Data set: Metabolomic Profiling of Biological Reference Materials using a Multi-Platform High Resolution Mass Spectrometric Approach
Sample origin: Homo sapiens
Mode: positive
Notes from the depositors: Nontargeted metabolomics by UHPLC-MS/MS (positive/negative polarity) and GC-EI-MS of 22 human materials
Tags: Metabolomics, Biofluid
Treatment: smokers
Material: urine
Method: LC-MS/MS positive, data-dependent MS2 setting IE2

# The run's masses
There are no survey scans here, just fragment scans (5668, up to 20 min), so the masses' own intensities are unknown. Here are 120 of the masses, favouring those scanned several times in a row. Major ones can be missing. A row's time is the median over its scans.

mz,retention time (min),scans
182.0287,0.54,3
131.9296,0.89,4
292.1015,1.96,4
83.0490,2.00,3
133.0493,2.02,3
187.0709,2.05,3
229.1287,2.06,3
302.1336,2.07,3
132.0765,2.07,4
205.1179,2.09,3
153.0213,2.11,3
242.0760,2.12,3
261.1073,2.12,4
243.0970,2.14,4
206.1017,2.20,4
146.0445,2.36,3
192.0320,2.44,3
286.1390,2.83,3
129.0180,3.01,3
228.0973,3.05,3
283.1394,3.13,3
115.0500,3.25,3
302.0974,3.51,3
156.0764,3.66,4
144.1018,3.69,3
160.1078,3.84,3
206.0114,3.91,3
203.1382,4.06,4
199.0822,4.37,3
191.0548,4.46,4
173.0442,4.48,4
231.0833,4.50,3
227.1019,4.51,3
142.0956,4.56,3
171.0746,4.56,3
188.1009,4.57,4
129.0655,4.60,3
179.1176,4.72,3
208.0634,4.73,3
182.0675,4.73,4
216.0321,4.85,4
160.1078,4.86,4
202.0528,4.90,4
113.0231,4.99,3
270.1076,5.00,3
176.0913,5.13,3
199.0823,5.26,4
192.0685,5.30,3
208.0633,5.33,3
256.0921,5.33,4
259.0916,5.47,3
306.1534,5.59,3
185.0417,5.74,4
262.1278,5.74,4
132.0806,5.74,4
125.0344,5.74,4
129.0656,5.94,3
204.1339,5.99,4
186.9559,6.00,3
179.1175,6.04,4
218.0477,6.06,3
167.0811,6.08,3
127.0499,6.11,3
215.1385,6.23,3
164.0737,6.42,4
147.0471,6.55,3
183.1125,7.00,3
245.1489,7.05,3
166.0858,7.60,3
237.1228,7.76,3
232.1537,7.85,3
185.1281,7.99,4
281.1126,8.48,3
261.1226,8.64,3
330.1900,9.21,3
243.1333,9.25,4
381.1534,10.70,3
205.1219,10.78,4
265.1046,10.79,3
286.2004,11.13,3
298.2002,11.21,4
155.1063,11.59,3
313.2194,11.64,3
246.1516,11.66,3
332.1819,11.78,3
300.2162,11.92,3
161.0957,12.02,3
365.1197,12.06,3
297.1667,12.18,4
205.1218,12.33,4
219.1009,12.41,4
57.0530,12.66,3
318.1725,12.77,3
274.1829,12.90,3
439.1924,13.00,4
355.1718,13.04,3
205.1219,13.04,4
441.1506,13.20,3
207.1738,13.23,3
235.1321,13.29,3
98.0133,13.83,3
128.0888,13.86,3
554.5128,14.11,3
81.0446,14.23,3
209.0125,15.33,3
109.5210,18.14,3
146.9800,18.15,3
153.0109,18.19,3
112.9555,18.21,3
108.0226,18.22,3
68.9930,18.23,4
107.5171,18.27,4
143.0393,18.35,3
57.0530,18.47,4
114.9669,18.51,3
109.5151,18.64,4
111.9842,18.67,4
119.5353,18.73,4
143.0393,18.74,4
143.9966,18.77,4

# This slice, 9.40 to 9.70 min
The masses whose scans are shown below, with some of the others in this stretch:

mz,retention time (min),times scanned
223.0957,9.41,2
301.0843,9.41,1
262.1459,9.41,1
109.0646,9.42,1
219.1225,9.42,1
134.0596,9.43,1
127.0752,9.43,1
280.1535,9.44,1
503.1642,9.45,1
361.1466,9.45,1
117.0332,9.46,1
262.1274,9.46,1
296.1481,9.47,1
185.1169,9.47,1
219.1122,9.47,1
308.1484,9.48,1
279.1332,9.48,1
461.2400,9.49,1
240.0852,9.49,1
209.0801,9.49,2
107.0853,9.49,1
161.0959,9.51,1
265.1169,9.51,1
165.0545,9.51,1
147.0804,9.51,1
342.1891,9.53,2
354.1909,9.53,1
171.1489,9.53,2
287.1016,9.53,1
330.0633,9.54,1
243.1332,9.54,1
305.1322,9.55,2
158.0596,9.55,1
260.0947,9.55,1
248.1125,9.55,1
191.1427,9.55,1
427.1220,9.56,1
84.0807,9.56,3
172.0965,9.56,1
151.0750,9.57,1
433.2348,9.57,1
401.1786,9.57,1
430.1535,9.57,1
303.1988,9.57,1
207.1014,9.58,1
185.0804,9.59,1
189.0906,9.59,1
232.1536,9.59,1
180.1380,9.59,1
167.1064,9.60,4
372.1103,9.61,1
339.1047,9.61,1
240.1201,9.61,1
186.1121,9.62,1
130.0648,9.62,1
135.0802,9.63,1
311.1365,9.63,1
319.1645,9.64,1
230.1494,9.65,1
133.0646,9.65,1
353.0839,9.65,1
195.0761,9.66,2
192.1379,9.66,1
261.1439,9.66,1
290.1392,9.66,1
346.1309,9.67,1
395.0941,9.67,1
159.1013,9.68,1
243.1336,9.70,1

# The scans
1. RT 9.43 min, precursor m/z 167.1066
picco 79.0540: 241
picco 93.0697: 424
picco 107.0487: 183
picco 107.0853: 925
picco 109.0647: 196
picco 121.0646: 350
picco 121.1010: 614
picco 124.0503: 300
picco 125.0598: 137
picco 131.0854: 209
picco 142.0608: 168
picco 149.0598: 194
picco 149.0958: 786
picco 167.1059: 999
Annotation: The ion is C10H15O2+.
Assigned peaks:
79.0540 = C6H7+
93.0697 = C7H9+
107.0487 = C7H7O+
107.0853 = C8H11+
109.0647 = C7H9O+
121.0646 = C8H9O+
121.1010 = C9H13+
125.0598 = C7H9O2+
131.0854 = C10H11+
149.0958 = C10H13O+
167.1059 = C10H15O2+ precursor

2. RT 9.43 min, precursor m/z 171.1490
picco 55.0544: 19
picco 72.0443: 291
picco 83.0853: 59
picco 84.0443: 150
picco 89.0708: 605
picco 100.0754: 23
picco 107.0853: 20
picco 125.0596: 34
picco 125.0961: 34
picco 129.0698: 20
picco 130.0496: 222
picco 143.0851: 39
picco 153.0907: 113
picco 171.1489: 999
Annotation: Likely formula C9H18N2O ([M+H]+, ion C9H19N2O+).
Assigned peaks:
72.0443 = C3H6NO+
83.0853 = C6H11+
84.0443 = C4H6NO+
89.0708 = C3H9N2O+
125.0961 = C8H13O+
171.1489 = C9H19N2O+ precursor
Chance of each structure for C9H18N2O [M+H]+:
3-Cyclohexyl-1,1-dimethylurea, CN(C)C(=O)NC1CCCCC1, p=0.11
other, p=0.89

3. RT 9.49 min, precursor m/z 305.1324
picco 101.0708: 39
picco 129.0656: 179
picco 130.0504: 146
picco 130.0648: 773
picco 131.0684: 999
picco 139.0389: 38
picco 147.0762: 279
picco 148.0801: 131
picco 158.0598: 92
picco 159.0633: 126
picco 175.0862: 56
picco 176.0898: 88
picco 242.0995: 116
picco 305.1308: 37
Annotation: Tentative formulas, best first: C11H18N6NaO3+, score 0.19. Small ions: 147.0762 C5H11N2O3+, 130.0648 C9H8N+, 129.0656 C5H9N2O2+. Possible markers: 130.0648 (indole methylene).

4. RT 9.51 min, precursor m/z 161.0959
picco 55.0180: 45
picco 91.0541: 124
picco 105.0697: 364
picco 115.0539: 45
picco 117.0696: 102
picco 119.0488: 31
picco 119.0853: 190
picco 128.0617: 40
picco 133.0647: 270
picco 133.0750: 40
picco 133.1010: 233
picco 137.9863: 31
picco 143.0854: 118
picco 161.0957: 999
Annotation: The ion is C11H13O+.
Assigned peaks:
55.0180 = C3H3O+
91.0541 = C7H7+
105.0697 = C8H9+
115.0539 = C9H7+
117.0696 = C9H9+
119.0488 = C8H7O+
119.0853 = C9H11+
128.0617 = C10H8+•
133.0647 = C9H9O+
133.1010 = C10H13+
143.0854 = C11H11+
161.0957 = C11H13O+ precursor

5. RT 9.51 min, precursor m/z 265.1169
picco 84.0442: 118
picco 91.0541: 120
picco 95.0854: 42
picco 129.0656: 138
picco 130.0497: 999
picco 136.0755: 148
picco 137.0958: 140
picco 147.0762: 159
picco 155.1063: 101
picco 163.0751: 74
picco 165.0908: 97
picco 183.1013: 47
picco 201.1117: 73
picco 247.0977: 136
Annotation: C13H16N2O4, seen as [M+H]+; assigned to Phenylacetylglutamine, NC(=O)CCC(NC(=O)Cc1ccccc1)C(=O)O. Class: Carboxylic acids and derivatives.
Assigned peaks:
84.0442 = C4H6NO+
91.0541 = C7H7+ benzyl/tropylium
95.0854 = C7H11+
129.0656 = C5H9N2O2+
130.0497 = C5H8NO3+
136.0755 = C8H10NO+
137.0958 = C9H13O+
147.0762 = C5H11N2O3+
155.1063 = C9H15O2+
163.0751 = C10H11O2+
165.0908 = C10H13O2+
183.1013 = C10H15O3+
Chance of each structure for C13H16N2O4 [M+H]+:
Phenylacetylglutamine, NC(=O)CCC(NC(=O)Cc1ccccc1)C(=O)O, p=0.91
other, p=0.09

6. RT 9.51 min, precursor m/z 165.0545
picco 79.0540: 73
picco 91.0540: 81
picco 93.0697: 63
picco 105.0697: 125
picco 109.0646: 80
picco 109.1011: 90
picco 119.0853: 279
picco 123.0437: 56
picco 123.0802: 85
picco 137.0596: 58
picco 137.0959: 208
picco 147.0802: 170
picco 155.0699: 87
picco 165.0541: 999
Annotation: Best ion formula, uncertain: C9H9O3+. May be an in-source fragment.

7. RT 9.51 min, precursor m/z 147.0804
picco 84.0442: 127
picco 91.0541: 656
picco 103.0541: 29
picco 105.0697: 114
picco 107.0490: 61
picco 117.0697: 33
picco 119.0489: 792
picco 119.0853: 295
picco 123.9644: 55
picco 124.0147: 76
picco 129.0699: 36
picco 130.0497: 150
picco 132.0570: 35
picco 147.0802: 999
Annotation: The ion is C10H11O+. Class: Benzene and substituted derivatives.
Assigned peaks:
91.0541 = C7H7+
105.0697 = C8H9+
107.0490 = C7H7O+
117.0697 = C9H9+
119.0489 = C8H7O+
119.0853 = C9H11+
129.0699 = C10H9+
147.0802 = C10H11O+ precursor

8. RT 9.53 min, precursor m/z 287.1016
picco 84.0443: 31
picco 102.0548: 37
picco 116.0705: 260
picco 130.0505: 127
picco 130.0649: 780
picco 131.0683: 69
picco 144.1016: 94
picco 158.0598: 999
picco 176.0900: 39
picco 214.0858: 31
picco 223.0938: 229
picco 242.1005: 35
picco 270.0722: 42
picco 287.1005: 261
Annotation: Best formula C15H14N2O4 as [M+H]+; not identified further.
Assigned peaks:
116.0705 = C5H10NO2+
130.0505 = C5H8NO3+
130.0649 = C9H8N+
158.0598 = C10H8NO+
287.1005 = C15H15N2O4+ precursor

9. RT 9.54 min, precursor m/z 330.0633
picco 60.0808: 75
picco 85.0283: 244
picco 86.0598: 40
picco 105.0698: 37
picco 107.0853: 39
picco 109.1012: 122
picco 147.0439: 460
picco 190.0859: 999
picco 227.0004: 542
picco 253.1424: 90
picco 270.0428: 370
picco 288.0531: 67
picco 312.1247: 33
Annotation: Tentative formulas, best first: C13H16NO7S+, score 0.80; C16H13ClN3O3+, score 0.17. Top candidate: [M+H]+ of C13H15NO7S. Under C13H16NO7S+: fragments: 288.0531 C11H14NO6S+, 270.0428 C11H12NO5S+, 227.0004 C9H7O5S+, 190.0859 C11H12NO2+, 147.0439 C9H7O2+, 109.1012 C8H13+, 86.0598 C4H8NO+, 85.0283 C4H5O2+, 60.0808 C3H10N+. Precursor loses C2H4O2 to 270.0428.

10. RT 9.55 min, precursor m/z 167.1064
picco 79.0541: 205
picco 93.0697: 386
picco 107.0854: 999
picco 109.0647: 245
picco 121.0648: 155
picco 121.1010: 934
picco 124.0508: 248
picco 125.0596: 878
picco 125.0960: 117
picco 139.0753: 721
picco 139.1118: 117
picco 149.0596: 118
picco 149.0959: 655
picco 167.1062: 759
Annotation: The ion is C10H15O2+.
Assigned peaks:
79.0541 = C6H7+
93.0697 = C7H9+
107.0854 = C8H11+
109.0647 = C7H9O+
121.0648 = C8H9O+
121.1010 = C9H13+
124.0508 = C7H8O2+•
125.0596 = C7H9O2+
125.0960 = C8H13O+
139.0753 = C8H11O2+
139.1118 = C9H15O+
149.0959 = C10H13O+
167.1062 = C10H15O2+ precursor

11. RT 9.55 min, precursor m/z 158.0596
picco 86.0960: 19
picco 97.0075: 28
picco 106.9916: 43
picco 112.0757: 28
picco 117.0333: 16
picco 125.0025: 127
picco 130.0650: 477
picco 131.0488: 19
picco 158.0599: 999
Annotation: [M+H-H2O]+ of C10H9NO2; best candidate, uncertain: Indole-3-acetic acid, O=C(O)Cc1c[nH]c2ccccc12.
Assigned peaks:
130.0650 = C9H8N+
158.0599 = C10H8NO+ precursor
Chance of each structure for C10H9NO2 [M+H-H2O]+:
Indole-3-acetic acid, O=C(O)Cc1c[nH]c2ccccc12, p=0.57
other, p=0.43

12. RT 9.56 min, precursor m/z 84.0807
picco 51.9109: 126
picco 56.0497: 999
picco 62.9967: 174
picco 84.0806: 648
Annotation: The ion is C5H10N+. May be an in-source fragment.
Assigned peaks:
56.0497 = C3H6N+
84.0806 = C5H10N+ precursor

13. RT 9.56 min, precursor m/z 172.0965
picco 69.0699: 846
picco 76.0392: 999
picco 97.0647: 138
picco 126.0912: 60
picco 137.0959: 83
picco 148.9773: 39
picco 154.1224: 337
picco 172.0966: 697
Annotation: The ion is C8H14NO3+. Class: Carboxylic acids and derivatives.
Assigned peaks:
69.0699 = C5H9+
76.0392 = C2H6NO2+
97.0647 = C6H9O+
126.0912 = C7H12NO+
172.0966 = C8H14NO3+ precursor

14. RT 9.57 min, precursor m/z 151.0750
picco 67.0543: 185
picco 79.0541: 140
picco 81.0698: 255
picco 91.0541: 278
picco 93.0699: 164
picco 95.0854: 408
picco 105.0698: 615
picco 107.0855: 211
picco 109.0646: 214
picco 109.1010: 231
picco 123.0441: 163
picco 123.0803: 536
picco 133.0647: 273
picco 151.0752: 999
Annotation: The ion is C9H11O2+. May be an in-source fragment.
Assigned peaks:
67.0543 = C5H7+
79.0541 = C6H7+
81.0698 = C6H9+
91.0541 = C7H7+
93.0699 = C7H9+
95.0854 = C7H11+
105.0698 = C8H9+
107.0855 = C8H11+
109.0646 = C7H9O+
123.0441 = C7H7O2+
123.0803 = C8H11O+
133.0647 = C9H9O+
151.0752 = C9H11O2+ precursor

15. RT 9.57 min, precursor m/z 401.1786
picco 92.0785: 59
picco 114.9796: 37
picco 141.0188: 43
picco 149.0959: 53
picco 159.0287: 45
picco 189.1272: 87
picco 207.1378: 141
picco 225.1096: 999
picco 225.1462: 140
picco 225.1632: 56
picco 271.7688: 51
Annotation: Precursor loses C6H8O6 to 225.1462. Small ions: 149.0959 C10H13O+.

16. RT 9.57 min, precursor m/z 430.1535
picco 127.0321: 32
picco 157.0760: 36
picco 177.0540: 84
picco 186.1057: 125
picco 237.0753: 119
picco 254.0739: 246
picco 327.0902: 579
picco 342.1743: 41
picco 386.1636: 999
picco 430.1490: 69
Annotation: Precursor loses CO2 to 386.1636.

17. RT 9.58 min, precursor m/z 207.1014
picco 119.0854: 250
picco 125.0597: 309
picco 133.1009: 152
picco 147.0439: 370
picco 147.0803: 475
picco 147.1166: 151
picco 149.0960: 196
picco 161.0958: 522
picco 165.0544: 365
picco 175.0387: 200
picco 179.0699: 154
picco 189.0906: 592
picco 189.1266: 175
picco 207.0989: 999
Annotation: The ion is C12H15O3+.
Assigned peaks:
119.0854 = C9H11+
125.0597 = C7H9O2+
133.1009 = C10H13+
147.0439 = C9H7O2+
147.0803 = C10H11O+
149.0960 = C10H13O+
161.0958 = C11H13O+
165.0544 = C9H9O3+
179.0699 = C10H11O3+
189.0906 = C12H13O2+
207.0989 = C12H15O3+ precursor

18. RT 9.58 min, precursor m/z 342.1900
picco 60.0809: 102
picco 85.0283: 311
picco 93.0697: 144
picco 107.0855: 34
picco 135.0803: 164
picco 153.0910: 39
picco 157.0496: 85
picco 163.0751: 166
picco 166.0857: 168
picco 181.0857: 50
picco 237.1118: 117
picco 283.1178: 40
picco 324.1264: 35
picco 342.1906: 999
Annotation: Fragments are those of a acylcarnitine. Mass fits CAR 10:3;O2, C17H27NO6, as [M+H]+.
Assigned peaks:
60.0809 = C3H10N+
85.0283 = C4H5O2+
93.0697 = C7H9+
107.0855 = C8H11+
135.0803 = C9H11O+
153.0910 = C9H13O2+
157.0496 = C7H9O4+
163.0751 = C10H11O2+
166.0857 = C9H12NO2+
181.0857 = C10H13O3+
237.1118 = C13H17O4+
283.1178 = C14H19O6+
342.1906 = C17H28NO6+ precursor

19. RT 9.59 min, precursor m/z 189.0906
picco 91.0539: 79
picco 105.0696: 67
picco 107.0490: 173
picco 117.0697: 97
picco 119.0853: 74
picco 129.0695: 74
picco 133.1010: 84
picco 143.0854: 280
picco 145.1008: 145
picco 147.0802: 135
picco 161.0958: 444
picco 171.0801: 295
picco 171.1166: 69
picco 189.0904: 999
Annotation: The ion is C12H13O2+.
Assigned peaks:
91.0539 = C7H7+
105.0696 = C8H9+
107.0490 = C7H7O+
117.0697 = C9H9+
119.0853 = C9H11+
129.0695 = C10H9+
133.1010 = C10H13+
143.0854 = C11H11+
145.1008 = C11H13+
147.0802 = C10H11O+
161.0958 = C11H13O+
171.0801 = C12H11O+
189.0904 = C12H13O2+ precursor

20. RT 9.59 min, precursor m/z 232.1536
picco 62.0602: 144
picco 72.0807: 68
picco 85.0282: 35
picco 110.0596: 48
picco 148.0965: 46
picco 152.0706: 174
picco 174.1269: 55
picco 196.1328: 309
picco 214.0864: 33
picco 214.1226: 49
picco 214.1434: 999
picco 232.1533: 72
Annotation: The ion is C11H22NO4+.
Assigned peaks:
62.0602 = C2H8NO+
72.0807 = C4H10N+
110.0596 = C6H8NO+
148.0965 = C6H14NO3+
152.0706 = C8H10NO2+
196.1328 = C11H18NO2+
214.1434 = C11H20NO3+
232.1533 = C11H22NO4+ precursor

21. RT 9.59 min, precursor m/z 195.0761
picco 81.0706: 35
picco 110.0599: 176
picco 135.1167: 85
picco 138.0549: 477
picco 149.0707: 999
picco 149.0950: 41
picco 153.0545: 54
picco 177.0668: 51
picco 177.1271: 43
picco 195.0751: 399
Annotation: Likely formula C9H10N2O3 ([M+H]+, ion C9H11N2O3+). Class: Carboxylic acids and derivatives.
Assigned peaks:
110.0599 = C6H8NO+
138.0549 = C7H8NO2+
149.0707 = C8H9N2O+
153.0545 = C8H9O3+
195.0751 = C9H11N2O3+ precursor
Chance of each structure for C9H10N2O3 [M+H]+:
2-[(6-methylpyridine-2-carbonyl)amino]acetic acid, Cc1cccc(C(=O)NCC(=O)O)n1, p=0.12
Cc1ccnc(C(=O)OC(=O)CN)c1, p=0.05
other, p=0.83

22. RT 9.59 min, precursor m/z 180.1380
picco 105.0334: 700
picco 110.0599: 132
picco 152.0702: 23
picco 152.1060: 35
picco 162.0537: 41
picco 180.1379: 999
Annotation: Best ion formula, uncertain: C11H18NO+.

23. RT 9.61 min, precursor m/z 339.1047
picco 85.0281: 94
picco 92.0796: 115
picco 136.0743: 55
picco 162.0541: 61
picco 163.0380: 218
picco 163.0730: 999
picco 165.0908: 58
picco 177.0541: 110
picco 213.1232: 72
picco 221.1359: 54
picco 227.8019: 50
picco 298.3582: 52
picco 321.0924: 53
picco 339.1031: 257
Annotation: Best ion formula, uncertain: C14H20NaO8+.
Assigned peaks:
85.0281 = C4H5O2+
163.0380 = C9H7O3+
163.0730 = C8H12NaO2+
165.0908 = C10H13O2+
177.0541 = C10H9O3+
339.1031 = C14H20NaO8+ precursor

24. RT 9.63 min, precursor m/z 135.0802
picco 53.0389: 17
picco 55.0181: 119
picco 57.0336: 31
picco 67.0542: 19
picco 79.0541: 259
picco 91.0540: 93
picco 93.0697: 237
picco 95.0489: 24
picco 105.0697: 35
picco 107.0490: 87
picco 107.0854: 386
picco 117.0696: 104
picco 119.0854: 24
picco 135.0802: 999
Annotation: The ion is C9H11O+.
Assigned peaks:
53.0389 = C4H5+
55.0181 = C3H3O+
57.0336 = C3H5O+
67.0542 = C5H7+
79.0541 = C6H7+
91.0540 = C7H7+
93.0697 = C7H9+
95.0489 = C6H7O+
105.0697 = C8H9+
107.0490 = C7H7O+
107.0854 = C8H11+
117.0696 = C9H9+
135.0802 = C9H11O+ precursor

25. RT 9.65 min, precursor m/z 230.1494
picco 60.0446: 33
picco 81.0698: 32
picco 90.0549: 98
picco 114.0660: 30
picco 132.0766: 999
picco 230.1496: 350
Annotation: Likely formula C10H19N3O3 ([M+H]+, ion C10H20N3O3+).
Assigned peaks:
90.0549 = C3H8NO2+
132.0766 = C4H10N3O2+
230.1496 = C10H20N3O3+ precursor

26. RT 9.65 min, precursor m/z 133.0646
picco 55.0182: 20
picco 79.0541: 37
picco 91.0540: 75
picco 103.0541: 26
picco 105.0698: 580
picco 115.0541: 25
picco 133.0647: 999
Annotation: The ion is C9H9O+.
Assigned peaks:
79.0541 = C6H7+
91.0540 = C7H7+
103.0541 = C8H7+
105.0698 = C8H9+
115.0541 = C9H7+
133.0647 = C9H9O+ precursor

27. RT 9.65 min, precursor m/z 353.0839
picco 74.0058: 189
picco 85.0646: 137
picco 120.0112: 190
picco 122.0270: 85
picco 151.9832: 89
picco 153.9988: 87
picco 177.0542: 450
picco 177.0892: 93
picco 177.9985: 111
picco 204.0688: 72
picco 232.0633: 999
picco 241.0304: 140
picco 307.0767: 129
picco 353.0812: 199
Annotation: Tentative formulas, best first: C12H21N2O6S2+, score 0.08. Small ions: 85.0646 C5H9O+.

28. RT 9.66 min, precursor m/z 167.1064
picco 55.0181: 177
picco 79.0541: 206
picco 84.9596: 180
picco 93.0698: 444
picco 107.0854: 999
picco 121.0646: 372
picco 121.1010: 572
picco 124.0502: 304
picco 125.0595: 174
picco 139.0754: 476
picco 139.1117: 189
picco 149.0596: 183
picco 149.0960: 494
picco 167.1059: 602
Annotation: The ion is C10H15O2+.
Assigned peaks:
55.0181 = C3H3O+
79.0541 = C6H7+
93.0698 = C7H9+
107.0854 = C8H11+
121.0646 = C8H9O+
121.1010 = C9H13+
125.0595 = C7H9O2+
139.0754 = C8H11O2+
139.1117 = C9H15O+
149.0960 = C10H13O+
167.1059 = C10H15O2+ precursor

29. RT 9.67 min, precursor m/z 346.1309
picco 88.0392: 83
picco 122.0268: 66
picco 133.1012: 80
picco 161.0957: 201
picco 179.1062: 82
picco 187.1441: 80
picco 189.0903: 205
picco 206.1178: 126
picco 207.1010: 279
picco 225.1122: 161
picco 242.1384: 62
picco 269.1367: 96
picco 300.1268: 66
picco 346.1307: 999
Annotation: Likely formula C15H23NO6S ([M+H]+, ion C15H24NO6S+).
Assigned peaks:
88.0392 = C3H6NO2+
122.0268 = C3H8NO2S+
133.1012 = C10H13+
161.0957 = C11H13O+
179.1062 = C11H15O2+
189.0903 = C12H13O2+
206.1178 = C12H16NO2+
207.1010 = C12H15O3+
225.1122 = C12H17O4+
242.1384 = C12H20NO4+
300.1268 = C14H22NO4S+
346.1307 = C15H24NO6S+ precursor

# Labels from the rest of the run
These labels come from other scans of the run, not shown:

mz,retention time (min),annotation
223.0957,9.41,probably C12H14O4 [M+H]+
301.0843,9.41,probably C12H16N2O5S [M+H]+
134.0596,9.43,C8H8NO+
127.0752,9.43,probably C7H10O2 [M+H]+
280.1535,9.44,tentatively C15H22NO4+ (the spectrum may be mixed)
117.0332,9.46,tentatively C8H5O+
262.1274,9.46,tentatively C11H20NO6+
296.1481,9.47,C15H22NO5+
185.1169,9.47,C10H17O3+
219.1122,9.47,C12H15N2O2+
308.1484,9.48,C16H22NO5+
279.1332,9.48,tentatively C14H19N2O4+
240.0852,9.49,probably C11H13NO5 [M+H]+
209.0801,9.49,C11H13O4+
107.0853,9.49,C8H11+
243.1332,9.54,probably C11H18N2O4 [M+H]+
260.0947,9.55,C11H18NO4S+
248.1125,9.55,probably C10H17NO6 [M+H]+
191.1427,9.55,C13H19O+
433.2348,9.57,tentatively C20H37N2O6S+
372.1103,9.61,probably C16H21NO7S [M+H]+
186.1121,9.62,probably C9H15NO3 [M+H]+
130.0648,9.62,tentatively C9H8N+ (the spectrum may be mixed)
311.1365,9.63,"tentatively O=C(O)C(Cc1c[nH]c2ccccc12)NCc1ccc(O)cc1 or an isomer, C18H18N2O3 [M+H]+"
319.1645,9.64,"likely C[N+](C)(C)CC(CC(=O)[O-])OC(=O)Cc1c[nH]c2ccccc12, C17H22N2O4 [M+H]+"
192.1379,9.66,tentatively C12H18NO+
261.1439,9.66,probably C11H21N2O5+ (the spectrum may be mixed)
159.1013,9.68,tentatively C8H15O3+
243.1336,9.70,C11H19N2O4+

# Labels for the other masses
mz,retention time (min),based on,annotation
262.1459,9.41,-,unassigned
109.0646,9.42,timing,probably [M+H-H2O]+ of the molecule that gives 127.0752 (C7H10O2)
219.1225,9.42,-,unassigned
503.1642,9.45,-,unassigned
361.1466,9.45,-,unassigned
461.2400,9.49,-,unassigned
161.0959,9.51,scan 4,C11H13O+
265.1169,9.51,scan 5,"Phenylacetylglutamine, C13H16N2O4 [M+H]+"
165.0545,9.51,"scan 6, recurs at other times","tentatively C9H9O3+ (perhaps background, or a peak's tail)"
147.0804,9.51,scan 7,C10H11O+
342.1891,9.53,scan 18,"CAR 10:3;O2, C17H27NO6 [M+H]+"
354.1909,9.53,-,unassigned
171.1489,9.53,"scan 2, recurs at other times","probably C9H18N2O [M+H]+ (perhaps background, or a peak's tail)"
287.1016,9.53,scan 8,probably C15H14N2O4 [M+H]+
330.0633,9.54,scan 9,unassigned
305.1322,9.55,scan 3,unassigned
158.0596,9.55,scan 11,"tentatively Indole-3-acetic acid, C10H9NO2 [M+H-H2O]+"
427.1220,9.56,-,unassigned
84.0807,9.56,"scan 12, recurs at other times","C5H10N+ (perhaps background, or a peak's tail)"
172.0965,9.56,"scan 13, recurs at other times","C8H14NO3+ (perhaps background, or a peak's tail)"
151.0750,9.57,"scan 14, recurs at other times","C9H11O2+ (perhaps background, or a peak's tail)"
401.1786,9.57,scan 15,unassigned
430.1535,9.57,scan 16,unassigned
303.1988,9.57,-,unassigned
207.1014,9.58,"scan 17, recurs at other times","C12H15O3+ (perhaps background, or a peak's tail)"
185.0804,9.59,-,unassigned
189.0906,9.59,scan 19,C12H13O2+
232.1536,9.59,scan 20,C11H22NO4+
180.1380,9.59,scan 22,tentatively C11H18NO+
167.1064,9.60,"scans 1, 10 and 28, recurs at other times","C10H15O2+ (perhaps background, or a peak's tail)"
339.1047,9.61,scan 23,tentatively C14H20NaO8+
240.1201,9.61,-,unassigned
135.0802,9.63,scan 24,C9H11O+
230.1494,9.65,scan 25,probably C10H19N3O3 [M+H]+
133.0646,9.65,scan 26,C9H9O+
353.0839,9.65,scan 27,unassigned
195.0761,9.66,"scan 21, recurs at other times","probably C9H10N2O3 [M+H]+ (perhaps background, or a peak's tail)"
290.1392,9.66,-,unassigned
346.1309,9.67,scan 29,probably C15H23NO6S [M+H]+
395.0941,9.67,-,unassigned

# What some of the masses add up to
- At 9.43 min, 2 masses probably come from one molecule, C7H10O2: 127.0752 [M+H]+ and 109.0646 [M+H-H2O]+.